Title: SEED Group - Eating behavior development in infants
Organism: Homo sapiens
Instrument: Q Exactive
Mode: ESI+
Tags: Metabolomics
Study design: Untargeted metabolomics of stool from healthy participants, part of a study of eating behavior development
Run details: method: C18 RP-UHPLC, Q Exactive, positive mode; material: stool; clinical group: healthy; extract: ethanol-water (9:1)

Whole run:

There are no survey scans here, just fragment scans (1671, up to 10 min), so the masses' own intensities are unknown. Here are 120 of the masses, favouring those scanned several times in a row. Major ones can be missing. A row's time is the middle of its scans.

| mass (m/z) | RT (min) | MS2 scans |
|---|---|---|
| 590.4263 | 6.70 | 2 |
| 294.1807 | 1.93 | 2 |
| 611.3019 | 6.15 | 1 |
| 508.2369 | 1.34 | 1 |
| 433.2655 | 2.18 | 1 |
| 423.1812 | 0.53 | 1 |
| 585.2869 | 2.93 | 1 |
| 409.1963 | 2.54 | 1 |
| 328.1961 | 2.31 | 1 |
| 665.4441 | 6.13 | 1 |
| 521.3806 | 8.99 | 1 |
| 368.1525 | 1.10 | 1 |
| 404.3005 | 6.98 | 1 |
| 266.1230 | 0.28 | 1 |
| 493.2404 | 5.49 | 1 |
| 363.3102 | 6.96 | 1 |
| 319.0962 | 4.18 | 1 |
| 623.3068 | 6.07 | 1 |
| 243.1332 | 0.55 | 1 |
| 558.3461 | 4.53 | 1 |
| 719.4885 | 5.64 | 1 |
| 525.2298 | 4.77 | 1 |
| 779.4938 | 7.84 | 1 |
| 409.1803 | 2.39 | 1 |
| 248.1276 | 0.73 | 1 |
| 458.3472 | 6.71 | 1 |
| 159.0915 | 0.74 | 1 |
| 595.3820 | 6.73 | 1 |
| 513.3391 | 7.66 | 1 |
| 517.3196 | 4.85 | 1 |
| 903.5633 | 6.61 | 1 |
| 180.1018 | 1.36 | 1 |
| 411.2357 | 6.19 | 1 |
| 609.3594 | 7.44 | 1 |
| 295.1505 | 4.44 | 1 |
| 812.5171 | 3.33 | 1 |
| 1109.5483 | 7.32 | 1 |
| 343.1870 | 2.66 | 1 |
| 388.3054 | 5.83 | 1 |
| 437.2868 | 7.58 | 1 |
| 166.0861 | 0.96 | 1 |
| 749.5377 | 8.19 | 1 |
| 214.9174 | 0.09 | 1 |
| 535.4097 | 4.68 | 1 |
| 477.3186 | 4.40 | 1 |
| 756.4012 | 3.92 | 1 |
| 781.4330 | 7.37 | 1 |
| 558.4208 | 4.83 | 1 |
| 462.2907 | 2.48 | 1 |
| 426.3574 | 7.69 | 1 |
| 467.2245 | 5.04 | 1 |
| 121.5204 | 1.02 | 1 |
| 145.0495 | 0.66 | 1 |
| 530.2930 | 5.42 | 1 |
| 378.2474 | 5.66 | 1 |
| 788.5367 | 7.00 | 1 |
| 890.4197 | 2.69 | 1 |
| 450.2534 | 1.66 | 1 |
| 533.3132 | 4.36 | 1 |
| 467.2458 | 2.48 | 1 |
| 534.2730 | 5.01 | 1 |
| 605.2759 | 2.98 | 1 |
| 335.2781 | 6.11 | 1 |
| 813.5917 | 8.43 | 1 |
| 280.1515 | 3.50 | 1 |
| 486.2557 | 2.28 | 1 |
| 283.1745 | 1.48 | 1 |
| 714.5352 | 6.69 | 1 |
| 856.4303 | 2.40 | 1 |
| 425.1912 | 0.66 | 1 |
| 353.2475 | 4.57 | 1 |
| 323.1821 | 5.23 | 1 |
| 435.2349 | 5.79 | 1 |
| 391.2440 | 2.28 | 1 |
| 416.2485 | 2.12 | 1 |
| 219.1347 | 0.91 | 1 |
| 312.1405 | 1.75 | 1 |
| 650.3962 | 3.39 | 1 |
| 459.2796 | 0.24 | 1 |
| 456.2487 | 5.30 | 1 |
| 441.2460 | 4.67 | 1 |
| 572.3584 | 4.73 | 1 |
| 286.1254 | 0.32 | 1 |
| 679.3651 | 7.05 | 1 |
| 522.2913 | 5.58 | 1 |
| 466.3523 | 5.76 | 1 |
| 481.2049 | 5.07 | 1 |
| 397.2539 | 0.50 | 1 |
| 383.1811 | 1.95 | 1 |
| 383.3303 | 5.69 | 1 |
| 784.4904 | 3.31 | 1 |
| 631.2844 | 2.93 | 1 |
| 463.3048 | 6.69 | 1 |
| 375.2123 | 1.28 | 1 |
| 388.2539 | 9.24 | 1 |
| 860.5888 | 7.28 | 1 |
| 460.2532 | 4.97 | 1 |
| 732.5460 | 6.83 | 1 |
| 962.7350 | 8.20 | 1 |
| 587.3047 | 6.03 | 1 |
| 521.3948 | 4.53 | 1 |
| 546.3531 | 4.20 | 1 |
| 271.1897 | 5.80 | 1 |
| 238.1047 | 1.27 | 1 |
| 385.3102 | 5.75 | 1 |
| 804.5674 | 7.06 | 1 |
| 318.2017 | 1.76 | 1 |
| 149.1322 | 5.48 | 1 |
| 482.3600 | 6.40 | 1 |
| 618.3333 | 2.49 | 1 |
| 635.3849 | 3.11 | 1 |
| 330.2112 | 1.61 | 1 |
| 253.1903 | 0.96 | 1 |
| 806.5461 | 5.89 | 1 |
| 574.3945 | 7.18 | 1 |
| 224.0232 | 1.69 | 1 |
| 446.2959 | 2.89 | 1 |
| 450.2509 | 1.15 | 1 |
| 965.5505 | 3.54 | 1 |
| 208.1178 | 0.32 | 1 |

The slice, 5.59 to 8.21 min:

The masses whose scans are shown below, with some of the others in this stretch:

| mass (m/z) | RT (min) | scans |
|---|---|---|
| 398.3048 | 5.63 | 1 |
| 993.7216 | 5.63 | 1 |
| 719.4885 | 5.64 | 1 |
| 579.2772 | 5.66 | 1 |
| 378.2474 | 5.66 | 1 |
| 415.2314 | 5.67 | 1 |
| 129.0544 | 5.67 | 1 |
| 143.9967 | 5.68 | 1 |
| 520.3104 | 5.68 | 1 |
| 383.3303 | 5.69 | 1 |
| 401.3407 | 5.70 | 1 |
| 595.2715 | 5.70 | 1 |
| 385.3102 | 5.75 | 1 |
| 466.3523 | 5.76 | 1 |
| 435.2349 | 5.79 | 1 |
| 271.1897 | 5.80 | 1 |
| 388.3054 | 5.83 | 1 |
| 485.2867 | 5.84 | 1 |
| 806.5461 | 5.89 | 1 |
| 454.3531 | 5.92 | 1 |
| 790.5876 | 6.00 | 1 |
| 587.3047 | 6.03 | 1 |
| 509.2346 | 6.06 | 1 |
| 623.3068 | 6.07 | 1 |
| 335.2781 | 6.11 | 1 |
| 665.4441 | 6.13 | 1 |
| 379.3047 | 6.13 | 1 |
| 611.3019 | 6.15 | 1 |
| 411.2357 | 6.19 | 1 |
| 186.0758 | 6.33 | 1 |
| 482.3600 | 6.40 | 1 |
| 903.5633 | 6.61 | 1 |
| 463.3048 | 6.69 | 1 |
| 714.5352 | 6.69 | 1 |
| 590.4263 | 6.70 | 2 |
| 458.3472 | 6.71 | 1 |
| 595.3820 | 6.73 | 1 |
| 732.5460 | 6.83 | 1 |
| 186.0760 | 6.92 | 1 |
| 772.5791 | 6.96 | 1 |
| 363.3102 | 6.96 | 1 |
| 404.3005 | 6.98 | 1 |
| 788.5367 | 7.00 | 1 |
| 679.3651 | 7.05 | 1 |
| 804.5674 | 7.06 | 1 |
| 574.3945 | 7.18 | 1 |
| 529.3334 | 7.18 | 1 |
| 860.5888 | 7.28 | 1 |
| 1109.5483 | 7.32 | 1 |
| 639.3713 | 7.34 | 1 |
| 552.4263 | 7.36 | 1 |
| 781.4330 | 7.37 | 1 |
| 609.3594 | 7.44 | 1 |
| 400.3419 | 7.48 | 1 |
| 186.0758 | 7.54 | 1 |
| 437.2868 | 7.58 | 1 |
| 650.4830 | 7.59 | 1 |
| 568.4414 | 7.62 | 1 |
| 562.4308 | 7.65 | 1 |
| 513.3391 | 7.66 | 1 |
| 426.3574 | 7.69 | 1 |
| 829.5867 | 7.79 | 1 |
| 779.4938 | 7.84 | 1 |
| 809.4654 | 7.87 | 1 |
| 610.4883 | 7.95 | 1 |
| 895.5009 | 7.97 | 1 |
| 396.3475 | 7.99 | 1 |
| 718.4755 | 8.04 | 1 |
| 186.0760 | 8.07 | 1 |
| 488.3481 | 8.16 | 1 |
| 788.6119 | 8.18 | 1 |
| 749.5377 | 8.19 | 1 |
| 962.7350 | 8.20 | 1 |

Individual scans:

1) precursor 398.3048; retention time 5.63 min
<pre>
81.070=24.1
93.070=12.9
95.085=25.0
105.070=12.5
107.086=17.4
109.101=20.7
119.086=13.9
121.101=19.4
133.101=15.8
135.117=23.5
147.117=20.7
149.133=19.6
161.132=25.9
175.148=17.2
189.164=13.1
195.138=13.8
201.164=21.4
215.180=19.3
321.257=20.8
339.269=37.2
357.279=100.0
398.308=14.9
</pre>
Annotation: Best ion formula, uncertain: C26H40NO2+.
Chance of each structure for C26H43NO4 [M+H-2H2O]+: CC(=O)NC1CC2CC(O)CCC2(C)C2CCC3(C)C(C(C)CCC(=O)O)CCC3C12, p=0.10; CC(=O)NC1CCC2(C)C(C1)CC(O)C1C2CCC2(C)C(C(C)CCC(=O)O)CCC12 (in silico), p=0.07; something else, p=0.83

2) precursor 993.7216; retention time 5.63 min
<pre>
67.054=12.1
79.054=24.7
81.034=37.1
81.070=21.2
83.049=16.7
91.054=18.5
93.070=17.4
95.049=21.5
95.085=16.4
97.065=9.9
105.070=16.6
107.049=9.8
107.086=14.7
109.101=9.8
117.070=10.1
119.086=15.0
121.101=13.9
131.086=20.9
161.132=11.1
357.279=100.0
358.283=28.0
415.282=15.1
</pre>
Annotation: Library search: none. No confident formula. Fragments with one fitting formula: 131.086 C10H11+, 95.049 C6H7O+, 81.070 C6H9+, 81.034 C5H5O+, 79.054 C6H7+.

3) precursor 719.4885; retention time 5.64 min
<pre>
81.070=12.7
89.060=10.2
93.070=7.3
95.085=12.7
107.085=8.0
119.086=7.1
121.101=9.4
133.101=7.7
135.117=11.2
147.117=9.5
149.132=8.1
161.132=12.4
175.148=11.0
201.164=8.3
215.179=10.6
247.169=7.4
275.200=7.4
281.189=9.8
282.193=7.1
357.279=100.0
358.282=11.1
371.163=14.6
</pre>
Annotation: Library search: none. Ranked ion formulas (unconfirmed): C45H67O7+, score 0.58. Top candidate: [M+H]+ of C45H66O7. Fragments with one fitting formula: 161.132 C12H17+, 135.117 C10H15+, 95.085 C7H11+, 89.060 C4H9O2+, 81.070 C6H9+.

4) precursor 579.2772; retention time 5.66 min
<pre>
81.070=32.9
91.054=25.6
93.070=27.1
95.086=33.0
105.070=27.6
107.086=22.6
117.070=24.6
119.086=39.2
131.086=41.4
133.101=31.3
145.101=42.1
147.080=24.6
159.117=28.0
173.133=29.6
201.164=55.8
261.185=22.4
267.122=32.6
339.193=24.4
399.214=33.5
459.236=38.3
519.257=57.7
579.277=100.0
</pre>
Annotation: Best ion formula, uncertain: C28H44NaO11+.

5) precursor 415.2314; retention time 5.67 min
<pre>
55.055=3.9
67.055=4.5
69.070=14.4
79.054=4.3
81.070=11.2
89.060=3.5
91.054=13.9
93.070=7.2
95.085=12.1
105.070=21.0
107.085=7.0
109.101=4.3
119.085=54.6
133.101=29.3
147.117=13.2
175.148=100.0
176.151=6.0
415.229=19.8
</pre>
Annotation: Ion C21H35O8+, likely [M+H]+ of C21H34O8; structure open.
Chance of each structure for C21H34O8 [M+H]+: CC(=O)OC(C)C=CC1=C(C)CC(OC2OC(CO)C(O)C(O)C2O)CC1(C)C (in silico), p=0.11; something else, p=0.89

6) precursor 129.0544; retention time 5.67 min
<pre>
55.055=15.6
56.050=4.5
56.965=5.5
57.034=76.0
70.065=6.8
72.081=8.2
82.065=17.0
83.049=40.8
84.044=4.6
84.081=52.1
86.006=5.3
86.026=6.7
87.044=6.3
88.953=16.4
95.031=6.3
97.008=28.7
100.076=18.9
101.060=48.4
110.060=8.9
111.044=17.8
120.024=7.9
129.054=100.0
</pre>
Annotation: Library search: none. No confident formula. Neutral losses: H2O to 111.044, CO to 101.060, CH2O2 to 83.049, C2H2O3 to 55.055. Fragments with one fitting formula: 111.044 C6H7O2+, 101.060 C5H9O2+, 83.049 C5H7O+, 57.034 C3H5O+, 55.055 C4H7+.

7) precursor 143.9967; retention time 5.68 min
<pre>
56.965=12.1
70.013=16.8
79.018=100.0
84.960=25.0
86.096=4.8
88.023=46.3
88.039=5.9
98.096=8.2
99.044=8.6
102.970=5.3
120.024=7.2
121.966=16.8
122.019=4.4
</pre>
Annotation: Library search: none. No confident formula. Fragments with one fitting formula: 79.018 C5H3O+.

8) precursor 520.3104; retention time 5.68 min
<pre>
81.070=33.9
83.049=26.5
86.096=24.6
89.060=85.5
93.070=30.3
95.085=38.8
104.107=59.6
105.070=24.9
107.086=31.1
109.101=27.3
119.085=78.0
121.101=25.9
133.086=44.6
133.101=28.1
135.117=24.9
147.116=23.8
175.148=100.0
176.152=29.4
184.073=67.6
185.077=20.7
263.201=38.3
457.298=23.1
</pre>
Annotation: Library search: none. Ranked ion formulas (unconfirmed): C25H46NO10+, score 0.73. Fragments with one fitting formula: 119.085 C9H11+, 104.107 C5H14NO+, 95.085 C7H11+, 89.060 C4H9O2+, 81.070 C6H9+. Commonly read as 104.107 (choline), 89.060 (polyethylene glycol unit), though other structures fit.

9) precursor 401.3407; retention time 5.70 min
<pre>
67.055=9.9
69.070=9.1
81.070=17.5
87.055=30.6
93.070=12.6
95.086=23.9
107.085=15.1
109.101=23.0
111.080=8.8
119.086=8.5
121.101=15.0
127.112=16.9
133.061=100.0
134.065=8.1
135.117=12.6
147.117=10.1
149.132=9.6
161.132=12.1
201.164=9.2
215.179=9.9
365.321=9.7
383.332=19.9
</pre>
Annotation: The ion is C27H45O2+.

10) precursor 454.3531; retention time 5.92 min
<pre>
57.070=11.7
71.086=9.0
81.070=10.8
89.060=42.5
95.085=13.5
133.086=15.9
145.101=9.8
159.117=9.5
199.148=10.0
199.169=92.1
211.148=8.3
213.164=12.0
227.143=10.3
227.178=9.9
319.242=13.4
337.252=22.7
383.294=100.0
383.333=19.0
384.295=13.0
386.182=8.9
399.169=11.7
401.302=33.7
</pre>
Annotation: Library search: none. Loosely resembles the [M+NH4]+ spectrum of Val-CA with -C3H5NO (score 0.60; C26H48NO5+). No confident formula. Fragments with one fitting formula: 145.101 C11H13+, 95.085 C7H11+, 89.060 C4H9O2+, 81.070 C6H9+, 57.070 C4H9+. Commonly read as 89.060 (polyethylene glycol unit), though other structures fit.

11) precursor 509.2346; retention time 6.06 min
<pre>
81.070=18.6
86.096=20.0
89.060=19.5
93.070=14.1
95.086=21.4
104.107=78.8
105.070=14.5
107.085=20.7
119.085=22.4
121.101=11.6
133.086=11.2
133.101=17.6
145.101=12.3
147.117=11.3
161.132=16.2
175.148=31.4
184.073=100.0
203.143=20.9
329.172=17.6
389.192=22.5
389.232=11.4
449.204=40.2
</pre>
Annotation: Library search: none. No confident formula. Neutral losses: C6H12O6 to 329.172. Fragments with one fitting formula: 119.085 C9H11+, 107.085 C8H11+, 104.107 C5H14NO+, 95.086 C7H11+, 86.096 C5H12N+. Commonly read as 104.107 (choline), though other structures fit.

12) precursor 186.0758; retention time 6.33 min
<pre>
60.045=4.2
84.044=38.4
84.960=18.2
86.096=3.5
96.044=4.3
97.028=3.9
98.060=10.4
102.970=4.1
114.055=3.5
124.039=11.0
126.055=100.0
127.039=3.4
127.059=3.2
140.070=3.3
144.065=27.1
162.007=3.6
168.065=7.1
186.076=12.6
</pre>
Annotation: The ion is C8H12NO4+.
Chance of each structure: CC(=O)NC1C2OCC(O2)C(O)C1O as [M+H-H2O]+, p=0.06; N-acetylglucosamine, CC(=O)NC1C(O)OC(CO)C(O)C1O as [M+H-2H2O]+, p=0.05; CC(=O)NC1=CC(O)C(CO)OC1O as [M+H-H2O]+, p=0.03; something else, p=0.86

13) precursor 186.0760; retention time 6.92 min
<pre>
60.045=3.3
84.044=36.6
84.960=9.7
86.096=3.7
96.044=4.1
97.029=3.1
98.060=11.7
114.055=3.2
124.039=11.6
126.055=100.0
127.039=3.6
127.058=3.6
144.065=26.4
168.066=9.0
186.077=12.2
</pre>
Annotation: The ion is C8H12NO4+.
Chance of each structure: CC(=O)NC1C2OCC(O2)C(O)C1O as [M+H-H2O]+, p=0.06; N-acetylglucosamine, CC(=O)NC1C(O)OC(CO)C(O)C1O as [M+H-2H2O]+, p=0.05; CC(=O)NC1=CC(O)C(CO)OC1O as [M+H-H2O]+, p=0.03; something else, p=0.86

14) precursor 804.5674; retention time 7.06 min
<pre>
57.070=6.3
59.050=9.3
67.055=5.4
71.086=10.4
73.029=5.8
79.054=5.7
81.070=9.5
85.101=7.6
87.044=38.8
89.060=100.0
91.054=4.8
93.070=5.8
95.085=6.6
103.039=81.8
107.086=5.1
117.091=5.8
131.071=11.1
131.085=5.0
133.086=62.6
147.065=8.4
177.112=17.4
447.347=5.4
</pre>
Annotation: [M+NH4]+ of C39H78O15; a weak lead is CCCCCCCCCCCCCOCCOCCOCCOCCOCCOCCOCCOCCOCCOCCOCCOCCOCC(=O)O or something close to it. Likely class: Carboxylic acids and derivatives. A better scan would help confirm this.
Chance of each structure for C39H78O15 [M+NH4]+: CCCCCCCCCCCCCOCCOCCOCCOCCOCCOCCOCCOCCOCCOCCOCCOCCOCC(=O)O, p=0.36; CCCCCCCCCCCCCOC(=O)COCCOCCOCCOCCOCCOCCOCCOCCOCCOCCOCCOCCO (in silico), p=0.03; CCCCCCCCCCCCOCCOCCOCCOCCOCCOCCOCCOCCOCCOCCOCCOCCOCC(=O)OC, p=0.03; something else, p=0.58

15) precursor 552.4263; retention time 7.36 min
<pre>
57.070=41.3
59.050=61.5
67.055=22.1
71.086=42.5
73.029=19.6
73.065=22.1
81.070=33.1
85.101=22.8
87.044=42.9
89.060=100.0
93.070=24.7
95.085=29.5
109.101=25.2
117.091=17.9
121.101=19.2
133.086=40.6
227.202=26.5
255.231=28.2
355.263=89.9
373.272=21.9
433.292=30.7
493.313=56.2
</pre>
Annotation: Ion C32H58NO6+, likely [M+NH4]+ of C32H54O6; structure open. Likely class: Steroids and steroid derivatives.
Chance of each structure for C32H54O6 [M+NH4]+: CCCCCCCC(=O)OC1CCC2(C)C(C1)CC(O)C1C2CC(O)C2(C)C(C(C)CCC(=O)O)CCC12, p=0.35; CCCC(=O)OC1CC2CC(O)CCC2(C)C2CC(O)C3(C)C(C(C)CCC(=O)OC(C)(C)C)CCC3C12 (in silico), p=0.03; something else, p=0.62

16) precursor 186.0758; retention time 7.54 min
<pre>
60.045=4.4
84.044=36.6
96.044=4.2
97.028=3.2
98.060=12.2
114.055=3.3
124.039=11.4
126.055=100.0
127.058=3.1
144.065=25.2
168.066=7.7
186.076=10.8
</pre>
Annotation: The ion is C8H12NO4+.

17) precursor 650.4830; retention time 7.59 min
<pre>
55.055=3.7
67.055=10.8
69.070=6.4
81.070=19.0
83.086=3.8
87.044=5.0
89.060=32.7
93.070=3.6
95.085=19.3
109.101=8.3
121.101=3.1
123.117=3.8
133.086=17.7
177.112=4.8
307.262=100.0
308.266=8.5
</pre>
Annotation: Ion C34H68NO10+, likely [M+NH4]+ of C34H64O10; structure open. Likely class: Fatty Acyls.
Chance of each structure for C34H64O10 [M+NH4]+: CCCCCC=CCC=CCCCCCCCC(=O)OCCOCCOCCOCCOCCOCCOCCOCCO (in silico), p=0.19; something else, p=0.81

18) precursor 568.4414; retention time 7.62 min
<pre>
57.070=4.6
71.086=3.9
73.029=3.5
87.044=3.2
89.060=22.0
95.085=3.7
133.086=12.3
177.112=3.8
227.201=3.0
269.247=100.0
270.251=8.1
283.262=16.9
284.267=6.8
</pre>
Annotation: Ion C29H62NO9+, likely [M+NH4]+ of C29H58O9; structure open.
Chance of each structure for C29H58O9 [M+NH4]+: CCCCCCCCCCCCCCC(=O)OCCOCCOCCOCCOCCOCCOCCO (in silico), p=0.16; something else, p=0.84

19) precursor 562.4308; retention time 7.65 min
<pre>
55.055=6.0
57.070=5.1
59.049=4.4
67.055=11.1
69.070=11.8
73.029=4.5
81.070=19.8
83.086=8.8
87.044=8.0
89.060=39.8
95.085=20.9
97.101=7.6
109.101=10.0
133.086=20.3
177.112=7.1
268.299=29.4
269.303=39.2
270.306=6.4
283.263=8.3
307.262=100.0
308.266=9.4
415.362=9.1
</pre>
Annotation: Best ion formula, uncertain: C28H61NNaO8+. This ion alone may not settle the call.

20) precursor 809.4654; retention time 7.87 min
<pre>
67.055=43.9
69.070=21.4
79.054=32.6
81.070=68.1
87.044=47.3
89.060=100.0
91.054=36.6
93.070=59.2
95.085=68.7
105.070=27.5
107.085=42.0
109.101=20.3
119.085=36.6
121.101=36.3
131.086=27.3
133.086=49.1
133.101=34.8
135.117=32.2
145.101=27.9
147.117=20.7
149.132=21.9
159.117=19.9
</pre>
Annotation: Formula C43H68O14 ([M+H]+), rings plus double bonds: 10. No structure assigned.

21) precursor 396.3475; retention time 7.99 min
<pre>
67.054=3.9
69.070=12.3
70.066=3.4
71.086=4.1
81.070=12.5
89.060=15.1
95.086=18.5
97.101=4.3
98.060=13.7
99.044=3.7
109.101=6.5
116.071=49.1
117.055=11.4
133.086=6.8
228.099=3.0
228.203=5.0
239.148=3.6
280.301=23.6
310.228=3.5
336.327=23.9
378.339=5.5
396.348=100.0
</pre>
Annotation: The ion is C24H46NO3+.

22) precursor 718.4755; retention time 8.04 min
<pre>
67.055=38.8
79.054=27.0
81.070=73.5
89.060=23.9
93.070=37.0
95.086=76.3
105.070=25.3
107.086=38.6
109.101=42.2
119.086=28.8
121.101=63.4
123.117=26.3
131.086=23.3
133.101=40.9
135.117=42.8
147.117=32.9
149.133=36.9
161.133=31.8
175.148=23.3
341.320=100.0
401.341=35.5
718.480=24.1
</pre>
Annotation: Level 4: C37H64O12 | [M+NH4]+.

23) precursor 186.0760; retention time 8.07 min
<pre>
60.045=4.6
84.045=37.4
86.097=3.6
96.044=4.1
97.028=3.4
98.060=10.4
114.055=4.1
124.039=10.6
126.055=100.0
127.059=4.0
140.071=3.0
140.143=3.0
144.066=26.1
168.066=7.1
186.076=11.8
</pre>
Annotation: The ion is C8H12NO4+.

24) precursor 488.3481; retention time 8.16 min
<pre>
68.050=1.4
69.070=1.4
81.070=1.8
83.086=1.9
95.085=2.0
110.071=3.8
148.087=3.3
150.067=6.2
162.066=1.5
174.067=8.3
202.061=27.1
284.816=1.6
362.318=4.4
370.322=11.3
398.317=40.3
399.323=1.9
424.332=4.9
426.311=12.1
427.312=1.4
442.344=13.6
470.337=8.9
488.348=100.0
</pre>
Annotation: The ion is C28H46N3O4+.

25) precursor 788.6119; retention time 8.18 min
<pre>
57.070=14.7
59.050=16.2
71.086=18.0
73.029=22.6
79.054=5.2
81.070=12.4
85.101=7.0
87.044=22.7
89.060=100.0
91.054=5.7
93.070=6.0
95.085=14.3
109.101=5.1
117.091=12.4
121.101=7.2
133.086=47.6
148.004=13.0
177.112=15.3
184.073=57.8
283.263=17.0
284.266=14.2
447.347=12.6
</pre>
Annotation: [M+H]+ of PC 36:1, C44H86NO8P (rule-based lipid annotation).

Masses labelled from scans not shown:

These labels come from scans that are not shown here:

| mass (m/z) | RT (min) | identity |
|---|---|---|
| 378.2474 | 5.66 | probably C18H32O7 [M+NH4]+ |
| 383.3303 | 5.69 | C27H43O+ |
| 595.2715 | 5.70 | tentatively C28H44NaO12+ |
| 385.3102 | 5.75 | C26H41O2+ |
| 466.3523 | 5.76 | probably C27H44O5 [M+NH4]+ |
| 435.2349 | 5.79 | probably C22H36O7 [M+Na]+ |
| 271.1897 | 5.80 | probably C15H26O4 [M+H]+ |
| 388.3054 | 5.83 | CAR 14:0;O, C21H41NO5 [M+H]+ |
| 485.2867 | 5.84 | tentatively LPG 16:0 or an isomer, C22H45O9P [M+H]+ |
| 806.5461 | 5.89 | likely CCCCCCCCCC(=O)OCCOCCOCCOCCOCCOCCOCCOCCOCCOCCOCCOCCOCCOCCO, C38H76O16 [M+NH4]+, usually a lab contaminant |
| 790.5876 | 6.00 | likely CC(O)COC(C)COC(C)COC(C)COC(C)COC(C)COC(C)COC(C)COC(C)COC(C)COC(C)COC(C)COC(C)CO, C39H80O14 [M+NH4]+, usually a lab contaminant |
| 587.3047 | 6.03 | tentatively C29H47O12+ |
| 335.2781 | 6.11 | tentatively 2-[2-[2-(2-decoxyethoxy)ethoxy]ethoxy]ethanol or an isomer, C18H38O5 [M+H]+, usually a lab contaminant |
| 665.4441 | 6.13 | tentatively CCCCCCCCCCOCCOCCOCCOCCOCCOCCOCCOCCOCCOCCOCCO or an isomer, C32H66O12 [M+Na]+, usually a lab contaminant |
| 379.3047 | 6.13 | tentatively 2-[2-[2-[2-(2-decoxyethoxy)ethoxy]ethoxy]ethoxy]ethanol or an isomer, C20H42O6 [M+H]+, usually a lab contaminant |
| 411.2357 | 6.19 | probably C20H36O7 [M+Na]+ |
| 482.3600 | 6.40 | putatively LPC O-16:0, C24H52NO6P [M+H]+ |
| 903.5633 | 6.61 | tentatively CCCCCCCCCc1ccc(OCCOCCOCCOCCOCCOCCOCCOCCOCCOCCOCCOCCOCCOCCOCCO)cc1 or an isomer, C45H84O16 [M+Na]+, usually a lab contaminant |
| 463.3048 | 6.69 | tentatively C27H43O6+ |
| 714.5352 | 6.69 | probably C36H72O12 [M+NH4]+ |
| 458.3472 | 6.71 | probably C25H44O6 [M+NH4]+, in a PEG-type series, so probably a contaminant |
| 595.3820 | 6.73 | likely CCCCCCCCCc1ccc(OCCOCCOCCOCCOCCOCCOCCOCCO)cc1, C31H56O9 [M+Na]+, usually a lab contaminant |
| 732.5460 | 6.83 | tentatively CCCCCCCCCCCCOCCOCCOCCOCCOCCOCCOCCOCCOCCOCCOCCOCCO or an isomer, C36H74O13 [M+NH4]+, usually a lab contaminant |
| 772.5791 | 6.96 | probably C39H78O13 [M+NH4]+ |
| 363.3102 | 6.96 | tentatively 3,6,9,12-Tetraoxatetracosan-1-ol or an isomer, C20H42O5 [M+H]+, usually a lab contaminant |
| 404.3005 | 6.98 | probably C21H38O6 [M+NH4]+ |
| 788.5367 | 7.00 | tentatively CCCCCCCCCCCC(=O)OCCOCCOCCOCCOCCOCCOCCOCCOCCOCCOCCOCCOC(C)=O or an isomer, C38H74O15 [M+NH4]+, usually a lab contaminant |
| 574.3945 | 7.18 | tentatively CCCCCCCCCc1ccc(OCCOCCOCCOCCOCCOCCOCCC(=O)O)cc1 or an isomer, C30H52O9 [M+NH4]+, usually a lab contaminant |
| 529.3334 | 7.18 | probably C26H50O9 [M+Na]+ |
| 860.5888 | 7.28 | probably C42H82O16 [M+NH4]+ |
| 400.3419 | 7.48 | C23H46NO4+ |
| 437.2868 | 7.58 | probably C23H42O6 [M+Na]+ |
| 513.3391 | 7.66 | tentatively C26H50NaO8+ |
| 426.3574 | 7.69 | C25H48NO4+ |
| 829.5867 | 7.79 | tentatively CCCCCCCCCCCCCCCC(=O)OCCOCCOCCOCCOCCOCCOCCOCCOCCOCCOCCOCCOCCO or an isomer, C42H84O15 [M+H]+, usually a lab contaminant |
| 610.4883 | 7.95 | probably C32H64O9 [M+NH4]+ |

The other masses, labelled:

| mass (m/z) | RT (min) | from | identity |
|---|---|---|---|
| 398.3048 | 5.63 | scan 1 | tentatively C26H40NO2+ |
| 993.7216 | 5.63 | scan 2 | not assigned |
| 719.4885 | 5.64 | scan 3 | not assigned |
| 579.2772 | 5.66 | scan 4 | tentatively C28H44NaO11+ |
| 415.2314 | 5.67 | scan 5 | probably C21H34O8 [M+H]+ |
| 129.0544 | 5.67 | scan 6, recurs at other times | not assigned (perhaps background, or a peak's tail) |
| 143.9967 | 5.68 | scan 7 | not assigned |
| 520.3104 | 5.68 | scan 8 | not assigned |
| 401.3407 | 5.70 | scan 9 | C27H45O2+ |
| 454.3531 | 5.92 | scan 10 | not assigned |
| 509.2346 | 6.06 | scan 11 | not assigned |
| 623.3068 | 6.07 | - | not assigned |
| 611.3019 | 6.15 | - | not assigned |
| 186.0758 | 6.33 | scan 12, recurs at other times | C8H12NO4+ (perhaps background, or a peak's tail) |
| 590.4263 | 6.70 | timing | probably [M+NH4]+ of the molecule that gives 595.3820 (likely CCCCCCCCCc1ccc(OCCOCCOCCOCCOCCOCCOCCOCCO)cc1), usually a lab contaminant |
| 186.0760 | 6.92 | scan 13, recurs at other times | C8H12NO4+ (perhaps background, or a peak's tail) |
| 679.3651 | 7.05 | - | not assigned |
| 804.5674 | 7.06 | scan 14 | tentatively CCCCCCCCCCCCCOCCOCCOCCOCCOCCOCCOCCOCCOCCOCCOCCOCCOCC(=O)O or an isomer, C39H78O15 [M+NH4]+, usually a lab contaminant |
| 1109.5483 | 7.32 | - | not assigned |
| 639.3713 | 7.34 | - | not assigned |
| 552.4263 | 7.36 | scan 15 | probably C32H54O6 [M+NH4]+ |
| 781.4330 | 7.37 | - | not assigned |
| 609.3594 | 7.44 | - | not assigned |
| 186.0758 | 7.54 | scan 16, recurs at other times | C8H12NO4+ (perhaps background, or a peak's tail) |
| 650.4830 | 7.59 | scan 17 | probably C34H64O10 [M+NH4]+ |
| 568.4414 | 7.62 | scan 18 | probably C29H58O9 [M+NH4]+ |
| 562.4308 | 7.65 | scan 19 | tentatively C28H61NNaO8+ |
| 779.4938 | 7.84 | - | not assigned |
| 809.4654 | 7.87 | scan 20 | probably C43H68O14 [M+H]+ |
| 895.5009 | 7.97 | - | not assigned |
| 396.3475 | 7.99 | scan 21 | C24H46NO3+ |
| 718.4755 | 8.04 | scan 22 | probably C37H64O12 [M+NH4]+ |
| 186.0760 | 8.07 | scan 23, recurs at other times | C8H12NO4+ (perhaps background, or a peak's tail) |
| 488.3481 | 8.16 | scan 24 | C28H46N3O4+ |
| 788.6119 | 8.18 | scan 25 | PC 36:1, C44H86NO8P [M+H]+ |
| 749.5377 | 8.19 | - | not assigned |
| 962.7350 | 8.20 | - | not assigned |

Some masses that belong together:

- At 6.73 min, 2 masses probably come from one molecule, likely CCCCCCCCCc1ccc(OCCOCCOCCOCCOCCOCCOCCOCCO)cc1 (C31H56O9), usually a lab contaminant: 595.3820 [M+Na]+ and 590.4263 [M+NH4]+.